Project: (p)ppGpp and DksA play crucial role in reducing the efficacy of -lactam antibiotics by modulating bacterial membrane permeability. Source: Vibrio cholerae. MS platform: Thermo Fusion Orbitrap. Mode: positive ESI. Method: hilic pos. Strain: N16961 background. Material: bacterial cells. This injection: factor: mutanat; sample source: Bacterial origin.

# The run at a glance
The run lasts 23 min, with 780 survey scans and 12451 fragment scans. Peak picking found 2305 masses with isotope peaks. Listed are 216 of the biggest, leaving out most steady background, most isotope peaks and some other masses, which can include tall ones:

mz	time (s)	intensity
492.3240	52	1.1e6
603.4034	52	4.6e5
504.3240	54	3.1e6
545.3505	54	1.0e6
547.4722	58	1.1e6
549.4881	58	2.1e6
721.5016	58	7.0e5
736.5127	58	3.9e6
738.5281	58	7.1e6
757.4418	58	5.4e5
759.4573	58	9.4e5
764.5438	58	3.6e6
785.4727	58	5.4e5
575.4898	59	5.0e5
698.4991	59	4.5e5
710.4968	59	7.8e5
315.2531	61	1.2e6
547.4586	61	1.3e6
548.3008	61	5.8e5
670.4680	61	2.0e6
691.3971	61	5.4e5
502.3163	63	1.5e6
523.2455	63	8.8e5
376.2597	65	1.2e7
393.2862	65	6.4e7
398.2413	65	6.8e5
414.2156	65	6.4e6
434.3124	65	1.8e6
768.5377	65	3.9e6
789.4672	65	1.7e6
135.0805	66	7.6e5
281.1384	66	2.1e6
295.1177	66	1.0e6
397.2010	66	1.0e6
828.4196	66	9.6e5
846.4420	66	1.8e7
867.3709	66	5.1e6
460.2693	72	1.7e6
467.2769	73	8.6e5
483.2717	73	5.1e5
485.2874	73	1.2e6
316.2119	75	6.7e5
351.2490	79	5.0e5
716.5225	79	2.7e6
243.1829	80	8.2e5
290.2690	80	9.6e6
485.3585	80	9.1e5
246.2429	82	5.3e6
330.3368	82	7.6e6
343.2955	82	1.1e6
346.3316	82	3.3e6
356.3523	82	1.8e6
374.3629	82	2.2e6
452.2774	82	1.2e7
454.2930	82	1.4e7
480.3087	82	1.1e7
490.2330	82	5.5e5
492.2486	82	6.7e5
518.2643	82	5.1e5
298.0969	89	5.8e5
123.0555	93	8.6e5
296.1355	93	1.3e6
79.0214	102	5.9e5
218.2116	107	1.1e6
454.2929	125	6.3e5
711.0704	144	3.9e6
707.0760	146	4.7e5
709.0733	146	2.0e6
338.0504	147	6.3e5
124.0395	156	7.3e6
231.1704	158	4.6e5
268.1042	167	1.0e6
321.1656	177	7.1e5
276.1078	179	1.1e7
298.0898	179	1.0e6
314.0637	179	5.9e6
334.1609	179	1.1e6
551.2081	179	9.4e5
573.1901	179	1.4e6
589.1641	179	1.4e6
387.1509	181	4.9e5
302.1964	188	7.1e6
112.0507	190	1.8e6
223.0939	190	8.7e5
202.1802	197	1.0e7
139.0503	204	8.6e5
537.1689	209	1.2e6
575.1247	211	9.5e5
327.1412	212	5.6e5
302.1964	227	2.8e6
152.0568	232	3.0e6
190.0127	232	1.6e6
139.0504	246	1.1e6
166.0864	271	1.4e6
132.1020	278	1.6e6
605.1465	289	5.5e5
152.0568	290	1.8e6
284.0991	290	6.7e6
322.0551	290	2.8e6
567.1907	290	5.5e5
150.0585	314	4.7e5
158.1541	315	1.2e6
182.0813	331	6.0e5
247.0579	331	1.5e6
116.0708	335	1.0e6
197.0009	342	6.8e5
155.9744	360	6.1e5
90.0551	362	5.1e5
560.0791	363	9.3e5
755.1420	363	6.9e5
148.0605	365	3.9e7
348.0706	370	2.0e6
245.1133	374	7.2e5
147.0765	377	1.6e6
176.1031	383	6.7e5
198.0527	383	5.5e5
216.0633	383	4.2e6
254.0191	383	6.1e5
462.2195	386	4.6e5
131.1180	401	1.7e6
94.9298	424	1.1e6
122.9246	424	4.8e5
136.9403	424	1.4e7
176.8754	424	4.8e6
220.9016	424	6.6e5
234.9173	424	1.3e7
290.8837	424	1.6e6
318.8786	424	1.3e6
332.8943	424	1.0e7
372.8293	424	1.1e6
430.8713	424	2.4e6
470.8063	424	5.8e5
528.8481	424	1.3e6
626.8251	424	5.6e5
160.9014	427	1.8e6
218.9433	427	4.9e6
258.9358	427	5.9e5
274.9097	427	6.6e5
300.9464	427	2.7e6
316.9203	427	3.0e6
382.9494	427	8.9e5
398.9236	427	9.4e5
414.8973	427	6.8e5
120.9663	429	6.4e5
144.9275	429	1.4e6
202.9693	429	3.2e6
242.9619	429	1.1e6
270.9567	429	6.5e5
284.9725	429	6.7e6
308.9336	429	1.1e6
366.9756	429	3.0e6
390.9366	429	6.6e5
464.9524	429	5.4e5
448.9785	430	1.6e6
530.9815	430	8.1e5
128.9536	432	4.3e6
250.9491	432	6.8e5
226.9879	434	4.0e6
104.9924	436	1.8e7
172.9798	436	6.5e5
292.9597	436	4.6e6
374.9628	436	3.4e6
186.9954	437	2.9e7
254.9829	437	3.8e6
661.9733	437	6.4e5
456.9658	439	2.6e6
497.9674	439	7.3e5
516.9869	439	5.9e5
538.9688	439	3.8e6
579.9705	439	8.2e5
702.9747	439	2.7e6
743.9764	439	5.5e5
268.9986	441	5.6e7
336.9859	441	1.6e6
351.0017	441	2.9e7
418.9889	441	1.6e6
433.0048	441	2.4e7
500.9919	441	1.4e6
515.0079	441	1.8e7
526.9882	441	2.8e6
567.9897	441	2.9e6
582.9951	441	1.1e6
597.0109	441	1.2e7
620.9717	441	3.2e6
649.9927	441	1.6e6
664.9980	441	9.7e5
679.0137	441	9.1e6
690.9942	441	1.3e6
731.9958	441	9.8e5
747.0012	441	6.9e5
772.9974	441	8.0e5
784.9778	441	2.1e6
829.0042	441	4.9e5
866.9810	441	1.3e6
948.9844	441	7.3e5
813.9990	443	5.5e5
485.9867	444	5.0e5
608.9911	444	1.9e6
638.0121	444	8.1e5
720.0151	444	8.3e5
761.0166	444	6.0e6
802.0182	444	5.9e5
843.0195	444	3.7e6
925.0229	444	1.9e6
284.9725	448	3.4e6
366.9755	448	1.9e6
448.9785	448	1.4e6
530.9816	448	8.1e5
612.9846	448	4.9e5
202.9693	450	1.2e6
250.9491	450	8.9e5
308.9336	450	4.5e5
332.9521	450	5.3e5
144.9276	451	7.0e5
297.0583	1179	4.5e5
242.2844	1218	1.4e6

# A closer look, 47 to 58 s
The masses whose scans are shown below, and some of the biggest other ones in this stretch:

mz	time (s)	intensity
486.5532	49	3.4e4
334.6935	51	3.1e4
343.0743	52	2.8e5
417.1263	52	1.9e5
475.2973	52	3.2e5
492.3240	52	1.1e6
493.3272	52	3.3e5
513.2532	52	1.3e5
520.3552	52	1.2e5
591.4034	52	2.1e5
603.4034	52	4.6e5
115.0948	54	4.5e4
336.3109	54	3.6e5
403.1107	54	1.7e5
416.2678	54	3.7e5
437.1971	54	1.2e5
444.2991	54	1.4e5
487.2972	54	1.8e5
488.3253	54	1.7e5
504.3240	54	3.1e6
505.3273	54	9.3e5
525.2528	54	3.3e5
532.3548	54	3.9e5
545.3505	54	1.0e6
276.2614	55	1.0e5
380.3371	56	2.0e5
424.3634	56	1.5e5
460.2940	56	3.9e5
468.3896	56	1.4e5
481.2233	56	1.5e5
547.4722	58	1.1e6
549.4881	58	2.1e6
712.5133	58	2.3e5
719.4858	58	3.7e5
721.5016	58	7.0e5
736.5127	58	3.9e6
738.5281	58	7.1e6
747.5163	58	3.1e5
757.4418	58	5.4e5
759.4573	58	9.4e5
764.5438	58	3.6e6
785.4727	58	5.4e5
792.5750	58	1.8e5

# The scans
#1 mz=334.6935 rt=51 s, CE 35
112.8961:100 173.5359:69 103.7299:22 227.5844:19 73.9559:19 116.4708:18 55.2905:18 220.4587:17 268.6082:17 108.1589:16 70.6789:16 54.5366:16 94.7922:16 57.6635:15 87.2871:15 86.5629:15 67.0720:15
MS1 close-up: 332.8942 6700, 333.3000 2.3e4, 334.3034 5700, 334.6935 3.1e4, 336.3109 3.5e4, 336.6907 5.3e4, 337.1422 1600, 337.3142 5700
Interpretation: Likely inorganic or metal-containing ion. A better scan would help confirm this. Confidence 0.78.

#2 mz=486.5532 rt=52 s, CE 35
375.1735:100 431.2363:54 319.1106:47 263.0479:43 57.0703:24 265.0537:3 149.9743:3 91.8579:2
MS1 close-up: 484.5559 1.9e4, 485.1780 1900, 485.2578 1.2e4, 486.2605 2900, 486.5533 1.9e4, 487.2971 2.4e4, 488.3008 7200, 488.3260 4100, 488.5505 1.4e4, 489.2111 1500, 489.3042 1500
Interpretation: Likely inorganic or metal-containing ion. A better scan would help confirm this. Confidence 0.78. The spectrum may be mixed.

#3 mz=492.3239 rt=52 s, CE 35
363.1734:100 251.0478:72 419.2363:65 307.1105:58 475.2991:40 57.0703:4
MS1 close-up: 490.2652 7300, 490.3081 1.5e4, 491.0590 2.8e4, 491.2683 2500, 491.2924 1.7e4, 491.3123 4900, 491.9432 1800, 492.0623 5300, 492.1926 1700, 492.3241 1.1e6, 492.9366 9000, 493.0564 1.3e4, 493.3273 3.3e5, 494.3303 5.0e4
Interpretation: [M+NH4]+ of C28H43O4P; best candidate, uncertain: bis(2,4-ditert-butylphenyl) hydrogen phosphate, CC(C)(C)c1ccc(OP(=O)(O)Oc2ccc(C(C)(C)C)cc2C(C)(C)C)c(C(C)(C)C)c1. Confidence 0.64.
Candidates for C28H43O4P [M+NH4]+, with the chance of each:
0.64 bis(2,4-ditert-butylphenyl) hydrogen phosphate, CC(C)(C)c1ccc(OP(=O)(O)Oc2ccc(C(C)(C)C)cc2C(C)(C)C)c(C(C)(C)C)c1
0.04 bis(2,6-ditert-butylphenyl) hydrogen phosphate, CC(C)(C)c1cccc(C(C)(C)C)c1OP(=O)(O)Oc1c(C(C)(C)C)cccc1C(C)(C)C
0.03 bis(3,5-ditert-butylphenyl) hydrogen phosphate, CC(C)(C)c1cc(OP(=O)(O)Oc2cc(C(C)(C)C)cc(C(C)(C)C)c2)cc(C(C)(C)C)c1
0.29 not listed
Annotated peaks:
475.2991 = C28H44O4P+ loss of NH3
419.2363 = C24H36O4P+ loss of C4H11N
363.1734 = C20H28O4P+
307.1105 = C16H20O4P+
251.0478 = C12H12O4P+
57.0703 = C4H9+

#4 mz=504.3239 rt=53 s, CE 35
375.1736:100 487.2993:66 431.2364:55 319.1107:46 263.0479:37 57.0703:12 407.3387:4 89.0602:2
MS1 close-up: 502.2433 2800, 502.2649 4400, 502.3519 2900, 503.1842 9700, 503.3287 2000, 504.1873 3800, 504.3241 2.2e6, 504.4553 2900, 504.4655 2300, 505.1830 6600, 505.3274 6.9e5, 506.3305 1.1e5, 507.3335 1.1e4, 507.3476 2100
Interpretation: [M+NH4]+ of C29H43O4P; best candidate, uncertain: CC(C)(C)c1cc2c(c(C(C)(C)C)c1)OP(=O)(O)Oc1c(cc(C(C)(C)C)cc1C(C)(C)C)C2. Confidence 0.63.
Candidates for C29H43O4P [M+NH4]+, with the chance of each:
0.63 CC(C)(C)c1cc2c(c(C(C)(C)C)c1)OP(=O)(O)Oc1c(cc(C(C)(C)C)cc1C(C)(C)C)C2
0.37 not listed
Annotated peaks:
487.2993 = C29H44O4P+ loss of NH3
431.2364 = C25H36O4P+ loss of C4H11N
375.1736 = C21H28O4P+
319.1107 = C17H20O4P+
263.0479 = C13H12O4P+
57.0703 = C4H9+

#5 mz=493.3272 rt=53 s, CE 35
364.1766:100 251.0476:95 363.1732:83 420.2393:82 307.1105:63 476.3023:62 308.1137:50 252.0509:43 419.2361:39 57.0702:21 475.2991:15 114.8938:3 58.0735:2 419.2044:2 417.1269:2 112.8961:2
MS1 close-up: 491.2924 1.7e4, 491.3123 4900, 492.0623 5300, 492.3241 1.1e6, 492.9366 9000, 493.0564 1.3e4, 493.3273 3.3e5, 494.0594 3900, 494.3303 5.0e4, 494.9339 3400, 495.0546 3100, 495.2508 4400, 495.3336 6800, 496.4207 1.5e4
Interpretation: Composition C28H47NO4P+; not identified further. The selected precursor is its M+1 isotope peak.

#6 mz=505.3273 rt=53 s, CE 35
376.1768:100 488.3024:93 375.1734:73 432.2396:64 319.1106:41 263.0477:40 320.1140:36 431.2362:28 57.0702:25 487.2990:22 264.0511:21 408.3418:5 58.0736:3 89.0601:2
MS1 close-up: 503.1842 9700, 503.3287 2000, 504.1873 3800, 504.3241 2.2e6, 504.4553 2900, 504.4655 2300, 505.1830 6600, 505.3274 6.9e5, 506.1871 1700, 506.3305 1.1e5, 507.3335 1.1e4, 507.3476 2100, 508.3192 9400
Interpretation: Ion formula probably C29H47NO4P+. The selected precursor is its M+1 isotope peak.

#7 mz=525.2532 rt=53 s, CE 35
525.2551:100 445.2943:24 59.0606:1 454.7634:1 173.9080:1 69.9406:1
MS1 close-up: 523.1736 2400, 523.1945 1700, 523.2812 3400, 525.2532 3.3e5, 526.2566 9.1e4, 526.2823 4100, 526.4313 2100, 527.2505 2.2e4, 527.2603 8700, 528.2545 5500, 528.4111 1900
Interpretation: Elutes with scan 4, and the two masses fit one molecule, C29H43O4P, as [M+NH4]+ there and [M+K]+ here. That would make the ion C29H43KO4P+.

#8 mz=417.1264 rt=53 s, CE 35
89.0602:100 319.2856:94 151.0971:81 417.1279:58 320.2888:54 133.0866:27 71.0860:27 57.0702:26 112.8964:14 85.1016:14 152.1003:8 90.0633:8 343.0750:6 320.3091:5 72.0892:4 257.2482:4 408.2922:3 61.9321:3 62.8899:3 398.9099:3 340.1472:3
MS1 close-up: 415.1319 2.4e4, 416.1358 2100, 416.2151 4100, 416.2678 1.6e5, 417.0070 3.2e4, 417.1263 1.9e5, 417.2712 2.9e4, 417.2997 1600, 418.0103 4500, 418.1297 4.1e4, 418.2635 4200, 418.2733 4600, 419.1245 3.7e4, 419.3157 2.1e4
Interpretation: No confident formula. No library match.

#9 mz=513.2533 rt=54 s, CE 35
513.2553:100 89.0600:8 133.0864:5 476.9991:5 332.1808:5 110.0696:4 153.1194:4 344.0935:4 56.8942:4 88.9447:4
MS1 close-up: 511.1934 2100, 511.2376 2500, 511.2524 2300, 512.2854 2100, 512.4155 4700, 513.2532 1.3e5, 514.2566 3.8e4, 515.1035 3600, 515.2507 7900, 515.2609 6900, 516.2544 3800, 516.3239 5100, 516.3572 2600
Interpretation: Elutes with scan 3, and together they fit one molecule, C28H43O4P, as [M+NH4]+ there and [M+K]+ here. So this ion is probably C28H43KO4P+.

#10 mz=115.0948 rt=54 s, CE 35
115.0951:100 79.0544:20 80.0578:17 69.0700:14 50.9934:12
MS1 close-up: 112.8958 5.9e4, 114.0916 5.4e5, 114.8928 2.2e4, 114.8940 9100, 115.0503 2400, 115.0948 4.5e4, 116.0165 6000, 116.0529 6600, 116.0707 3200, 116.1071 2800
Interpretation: Composition C6H12NO+; not identified further. The selected precursor is its M+1 isotope peak. Confidence 0.98.

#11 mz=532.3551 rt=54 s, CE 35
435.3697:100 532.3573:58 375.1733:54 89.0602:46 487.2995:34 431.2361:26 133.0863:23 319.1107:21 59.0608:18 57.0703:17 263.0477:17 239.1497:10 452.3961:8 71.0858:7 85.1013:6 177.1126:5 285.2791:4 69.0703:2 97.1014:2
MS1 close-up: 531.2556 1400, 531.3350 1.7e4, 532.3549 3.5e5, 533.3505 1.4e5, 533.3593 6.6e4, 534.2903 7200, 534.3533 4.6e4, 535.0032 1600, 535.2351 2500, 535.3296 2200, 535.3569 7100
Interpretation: Precursor loses C2H7N to 487.2995. No confident formula. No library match.

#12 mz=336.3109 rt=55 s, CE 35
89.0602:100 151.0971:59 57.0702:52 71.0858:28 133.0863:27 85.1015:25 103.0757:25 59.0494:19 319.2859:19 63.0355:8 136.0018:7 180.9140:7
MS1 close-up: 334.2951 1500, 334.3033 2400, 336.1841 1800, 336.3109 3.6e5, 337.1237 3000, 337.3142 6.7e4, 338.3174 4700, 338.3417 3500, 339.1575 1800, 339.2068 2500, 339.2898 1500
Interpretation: Likely Triethylene Glycol Monododecyl Ether, CCCCCCCCCCCCOCCOCCOCCO or a close isomer (C18H38O4, [M+NH4]+). Confidence 0.77.
Annotated peaks:
319.2859 = C18H39O4+ loss of NH3
151.0971 = C6H15O4+
103.0757 = C5H11O2+
85.1015 = C6H13+
71.0858 = C5H11+
59.0494 = C3H7O+
57.0702 = C4H9+

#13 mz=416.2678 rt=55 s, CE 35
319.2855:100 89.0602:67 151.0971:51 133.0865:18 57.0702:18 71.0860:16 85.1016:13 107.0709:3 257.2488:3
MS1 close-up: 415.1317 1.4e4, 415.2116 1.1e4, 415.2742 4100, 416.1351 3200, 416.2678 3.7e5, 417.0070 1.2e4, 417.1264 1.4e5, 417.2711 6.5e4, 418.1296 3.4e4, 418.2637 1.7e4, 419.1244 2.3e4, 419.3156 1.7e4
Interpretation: [M+NH4]+ of C18H38O7S; a weak lead is 2-[2-(2-dodecoxyethoxy)ethoxy]ethyl hydrogen sulfate, CCCCCCCCCCCCOCCOCCOCCOS(=O)(=O)O or something close to it. Confidence 0.68. Likely class: Organic sulfuric acids and derivatives.
Annotated peaks:
319.2855 = C18H39O4+ loss of H3NO3S
151.0971 = C6H15O4+
133.0865 = C6H13O3+
89.0602 = C4H9O2+
85.1016 = C6H13+
71.0860 = C5H11+
57.0702 = C4H9+

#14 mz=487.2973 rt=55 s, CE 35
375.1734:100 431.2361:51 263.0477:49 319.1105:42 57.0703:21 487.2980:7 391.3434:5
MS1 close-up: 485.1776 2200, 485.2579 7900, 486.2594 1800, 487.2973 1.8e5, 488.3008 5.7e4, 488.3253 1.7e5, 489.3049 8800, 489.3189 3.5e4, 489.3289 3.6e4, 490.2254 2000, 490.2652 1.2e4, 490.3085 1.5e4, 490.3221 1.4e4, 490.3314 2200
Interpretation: Elutes with scan 4, and the two masses fit one molecule, C29H43O4P, as [M+NH4]+ there and [M+H]+ here. [M+H]+ of C29H43O4P; best candidate, uncertain: CC(C)(C)c1cc2c(c(C(C)(C)C)c1)OP(=O)(O)Oc1c(cc(C(C)(C)C)cc1C(C)(C)C)C2. Confidence 0.54.
Candidates for C29H43O4P [M+H]+, with the chance of each:
0.54 CC(C)(C)c1cc2c(c(C(C)(C)C)c1)OP(=O)(O)Oc1c(cc(C(C)(C)C)cc1C(C)(C)C)C2
0.04 CC(C)(C)c1ccc2c(C(C)(C)C)c1Cc1c(C(C)(C)C)ccc(c1C(C)(C)C)OP(=O)(O)O2
0.04 COP1(=O)Oc2c(cc(C(C)(C)C)cc2C(C)(C)C)-c2cc(C(C)(C)C)cc(C(C)(C)C)c2O1
0.04 CC(C)(C)c1cc2c(c(C(C)(C)C)c1)Cc1c(cc(C(C)(C)C)cc1C(C)(C)C)OP(=O)(O)O2
0.34 not listed
Annotated peaks:
487.2980 = C29H44O4P+ (precursor)
431.2361 = C25H36O4P+ loss of C4H8
375.1734 = C21H28O4P+
319.1105 = C17H20O4P+
263.0477 = C13H12O4P+
57.0703 = C4H9+

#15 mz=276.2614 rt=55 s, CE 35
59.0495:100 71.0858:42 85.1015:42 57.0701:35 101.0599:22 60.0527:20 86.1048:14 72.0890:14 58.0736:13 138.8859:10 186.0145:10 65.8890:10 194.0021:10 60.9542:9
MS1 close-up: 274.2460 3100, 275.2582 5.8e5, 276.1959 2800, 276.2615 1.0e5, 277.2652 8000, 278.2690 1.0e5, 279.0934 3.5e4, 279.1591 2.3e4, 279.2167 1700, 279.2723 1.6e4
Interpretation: Likely formula C16H34O3 ([M+H]+, ion C16H35O3+). The selected precursor is its M+1 isotope peak. Confidence 0.91.

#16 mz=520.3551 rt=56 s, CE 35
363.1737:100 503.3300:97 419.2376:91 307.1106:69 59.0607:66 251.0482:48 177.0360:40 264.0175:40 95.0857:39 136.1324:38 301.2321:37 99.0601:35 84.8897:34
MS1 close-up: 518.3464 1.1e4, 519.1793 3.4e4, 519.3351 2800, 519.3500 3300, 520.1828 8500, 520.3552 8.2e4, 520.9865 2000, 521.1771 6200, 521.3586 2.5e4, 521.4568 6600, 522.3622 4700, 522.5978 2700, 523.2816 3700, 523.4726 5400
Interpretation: [M+NH4]+ of C30H47O4P; best candidate, uncertain: bis(2,4-ditert-butylphenyl) ethyl phosphate, CCOP(=O)(Oc1ccc(C(C)(C)C)cc1C(C)(C)C)Oc1ccc(C(C)(C)C)cc1C(C)(C)C. A better scan would help confirm this. Confidence 0.70.
Candidates for C30H47O4P [M+NH4]+, with the chance of each:
0.70 bis(2,4-ditert-butylphenyl) ethyl phosphate, CCOP(=O)(Oc1ccc(C(C)(C)C)cc1C(C)(C)C)Oc1ccc(C(C)(C)C)cc1C(C)(C)C
0.30 not listed
Annotated peaks:
503.3300 = C30H48O4P+ loss of NH3
419.2376 = C24H36O4P+
363.1737 = C20H28O4P+
307.1106 = C16H20O4P+
251.0482 = C12H12O4P+
95.0857 = C7H11+

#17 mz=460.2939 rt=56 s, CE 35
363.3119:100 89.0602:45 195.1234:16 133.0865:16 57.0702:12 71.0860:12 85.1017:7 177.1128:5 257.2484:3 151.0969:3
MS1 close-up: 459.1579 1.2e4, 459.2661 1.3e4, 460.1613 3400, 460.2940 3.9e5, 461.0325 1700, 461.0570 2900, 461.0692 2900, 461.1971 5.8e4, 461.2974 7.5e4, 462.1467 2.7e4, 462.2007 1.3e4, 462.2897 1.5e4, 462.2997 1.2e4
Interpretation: Likely CCCCCCCCCCCCOCCOCCOCCOCCOS(=O)(=O)O or a close isomer (C20H42O8S, [M+NH4]+). Confidence 0.75.
Annotated peaks:
363.3119 = C20H43O5+ loss of H3NO3S
195.1234 = C8H19O5+
177.1128 = C8H17O4+
133.0865 = C6H13O3+
89.0602 = C4H9O2+
85.1017 = C6H13+
71.0860 = C5H11+
57.0702 = C4H9+

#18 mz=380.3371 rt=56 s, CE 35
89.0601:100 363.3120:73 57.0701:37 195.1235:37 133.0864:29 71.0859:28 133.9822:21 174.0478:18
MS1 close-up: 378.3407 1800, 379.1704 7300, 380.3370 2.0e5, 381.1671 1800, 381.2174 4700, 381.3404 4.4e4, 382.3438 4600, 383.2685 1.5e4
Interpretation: Likely 3,6,9,12-Tetraoxatetracosan-1-ol, CCCCCCCCCCCCOCCOCCOCCOCCO or a close isomer (C20H42O5, [M+NH4]+). Confidence 0.76.
Annotated peaks:
363.3120 = C20H43O5+ loss of NH3
195.1235 = C8H19O5+
71.0859 = C5H11+
57.0701 = C4H9+

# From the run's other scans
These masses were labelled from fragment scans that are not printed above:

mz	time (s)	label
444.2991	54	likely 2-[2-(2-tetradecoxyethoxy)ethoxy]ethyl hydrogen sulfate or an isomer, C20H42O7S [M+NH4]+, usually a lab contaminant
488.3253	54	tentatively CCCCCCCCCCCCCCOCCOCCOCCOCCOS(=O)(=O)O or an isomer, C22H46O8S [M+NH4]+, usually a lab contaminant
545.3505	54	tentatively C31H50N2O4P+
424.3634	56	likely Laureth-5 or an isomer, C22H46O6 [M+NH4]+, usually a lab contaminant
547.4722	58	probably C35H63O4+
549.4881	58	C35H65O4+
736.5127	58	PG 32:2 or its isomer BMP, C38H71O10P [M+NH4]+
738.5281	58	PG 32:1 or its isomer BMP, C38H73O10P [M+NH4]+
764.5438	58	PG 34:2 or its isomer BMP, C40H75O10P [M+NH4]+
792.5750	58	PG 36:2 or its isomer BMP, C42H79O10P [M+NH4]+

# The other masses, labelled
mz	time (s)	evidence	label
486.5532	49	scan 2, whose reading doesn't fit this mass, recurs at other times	no label (perhaps background, or a peak's tail)
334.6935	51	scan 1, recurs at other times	probably an inorganic or metal-containing ion (perhaps background, or a peak's tail)
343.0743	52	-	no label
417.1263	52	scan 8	no label
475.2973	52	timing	probably [M+H]+ of the molecule that gives 492.3240 (C28H43O4P), usually a lab contaminant
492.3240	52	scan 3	tentatively bis(2,4-ditert-butylphenyl) hydrogen phosphate, C28H43O4P [M+NH4]+, usually a lab contaminant
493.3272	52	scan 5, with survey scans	probably an isotope peak of 492.3240
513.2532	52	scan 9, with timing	probably [M+K]+ of the molecule that gives 492.3240 (C28H43O4P), usually a lab contaminant
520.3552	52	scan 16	tentatively bis(2,4-ditert-butylphenyl) ethyl phosphate, C30H47O4P [M+NH4]+, usually a lab contaminant
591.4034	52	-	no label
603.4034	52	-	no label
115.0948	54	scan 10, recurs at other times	perhaps an isotope peak of C6H12NO+ (perhaps background, or a peak's tail)
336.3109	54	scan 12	likely Triethylene Glycol Monododecyl Ether or an isomer, C18H38O4 [M+NH4]+, usually a lab contaminant
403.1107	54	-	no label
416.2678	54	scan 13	tentatively 2-[2-(2-dodecoxyethoxy)ethoxy]ethyl hydrogen sulfate or an isomer, C18H38O7S [M+NH4]+, usually a lab contaminant
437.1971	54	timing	probably [M+K]+ of the molecule that gives 416.2678 (C18H38O7S), usually a lab contaminant
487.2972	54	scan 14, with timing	probably [M+H]+ of the molecule that gives 504.3240 (C29H43O4P), usually a lab contaminant
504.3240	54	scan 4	tentatively CC(C)(C)c1cc2c(c(C(C)(C)C)c1)OP(=O)(O)Oc1c(cc(C(C)(C)C)cc1C(C)(C)C)C2, C29H43O4P [M+NH4]+, usually a lab contaminant
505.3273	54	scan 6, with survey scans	probably an isotope peak of 504.3240
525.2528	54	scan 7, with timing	probably [M+K]+ of the molecule that gives 504.3240 (C29H43O4P), usually a lab contaminant
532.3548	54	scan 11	no label
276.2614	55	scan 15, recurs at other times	perhaps an isotope peak of C16H35O3+ (perhaps background, or a peak's tail)
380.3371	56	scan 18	likely 3,6,9,12-Tetraoxatetracosan-1-ol or an isomer, C20H42O5 [M+NH4]+, usually a lab contaminant
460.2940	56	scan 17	likely CCCCCCCCCCCCOCCOCCOCCOCCOS(=O)(=O)O or an isomer, C20H42O8S [M+NH4]+, usually a lab contaminant
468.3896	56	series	likely a PEG-type polymer or detergent, one of a series with steps of C2H4O
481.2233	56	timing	probably [M+K]+ of the molecule that gives 460.2940 (likely CCCCCCCCCCCCOCCOCCOCCOCCOS(=O)(=O)O or an isomer), usually a lab contaminant
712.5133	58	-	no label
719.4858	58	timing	probably [M+H]+ of the molecule that gives 736.5127 (PG 32:2 or its isomer BMP)
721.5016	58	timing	probably [M+H]+ of the molecule that gives 738.5281 (PG 32:1 or its isomer BMP)
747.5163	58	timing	probably [M+H]+ of the molecule that gives 764.5438 (PG 34:2 or its isomer BMP)
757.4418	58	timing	probably [M+K]+ of the molecule that gives 736.5127 (PG 32:2 or its isomer BMP)
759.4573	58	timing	probably [M+K]+ of the molecule that gives 738.5281 (PG 32:1 or its isomer BMP)
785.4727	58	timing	probably [M+K]+ of the molecule that gives 764.5438 (PG 34:2 or its isomer BMP)

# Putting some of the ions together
- At 52 s, 3 masses probably come from one molecule, tentatively bis(2,4-ditert-butylphenyl) hydrogen phosphate (C28H43O4P), usually a lab contaminant: 492.3240 [M+NH4]+, 475.2973 [M+H]+ and 513.2532 [M+K]+.
- At 54 s, 3 masses probably come from one molecule, tentatively CC(C)(C)c1cc2c(c(C(C)(C)C)c1)OP(=O)(O)Oc1c(cc(C(C)(C)C)cc1C(C)(C)C)C2 (C29H43O4P), usually a lab contaminant: 504.3240 [M+NH4]+, 487.2972 [M+H]+ and 525.2528 [M+K]+.
- At 54 s, 2 masses probably come from one molecule, tentatively 2-[2-(2-dodecoxyethoxy)ethoxy]ethyl hydrogen sulfate or an isomer (C18H38O7S), usually a lab contaminant: 416.2678 [M+NH4]+ and 437.1971 [M+K]+.
- At 56 s, 2 masses probably come from one molecule, likely CCCCCCCCCCCCOCCOCCOCCOCCOS(=O)(=O)O or an isomer (C20H42O8S), usually a lab contaminant: 460.2940 [M+NH4]+ and 481.2233 [M+K]+.
- At 58 s, 3 masses probably come from one molecule, PG 32:1 or its isomer BMP (C38H73O10P): 738.5281 [M+NH4]+, 721.5016 [M+H]+ and 759.4573 [M+K]+.
- At 58 s, 3 masses probably come from one molecule, PG 32:2 or its isomer BMP (C38H71O10P): 736.5127 [M+NH4]+, 719.4858 [M+H]+ and 757.4418 [M+K]+.
- At 58 s, 3 masses probably come from one molecule, PG 34:2 or its isomer BMP (C40H75O10P): 764.5438 [M+NH4]+, 747.5163 [M+H]+ and 785.4727 [M+K]+.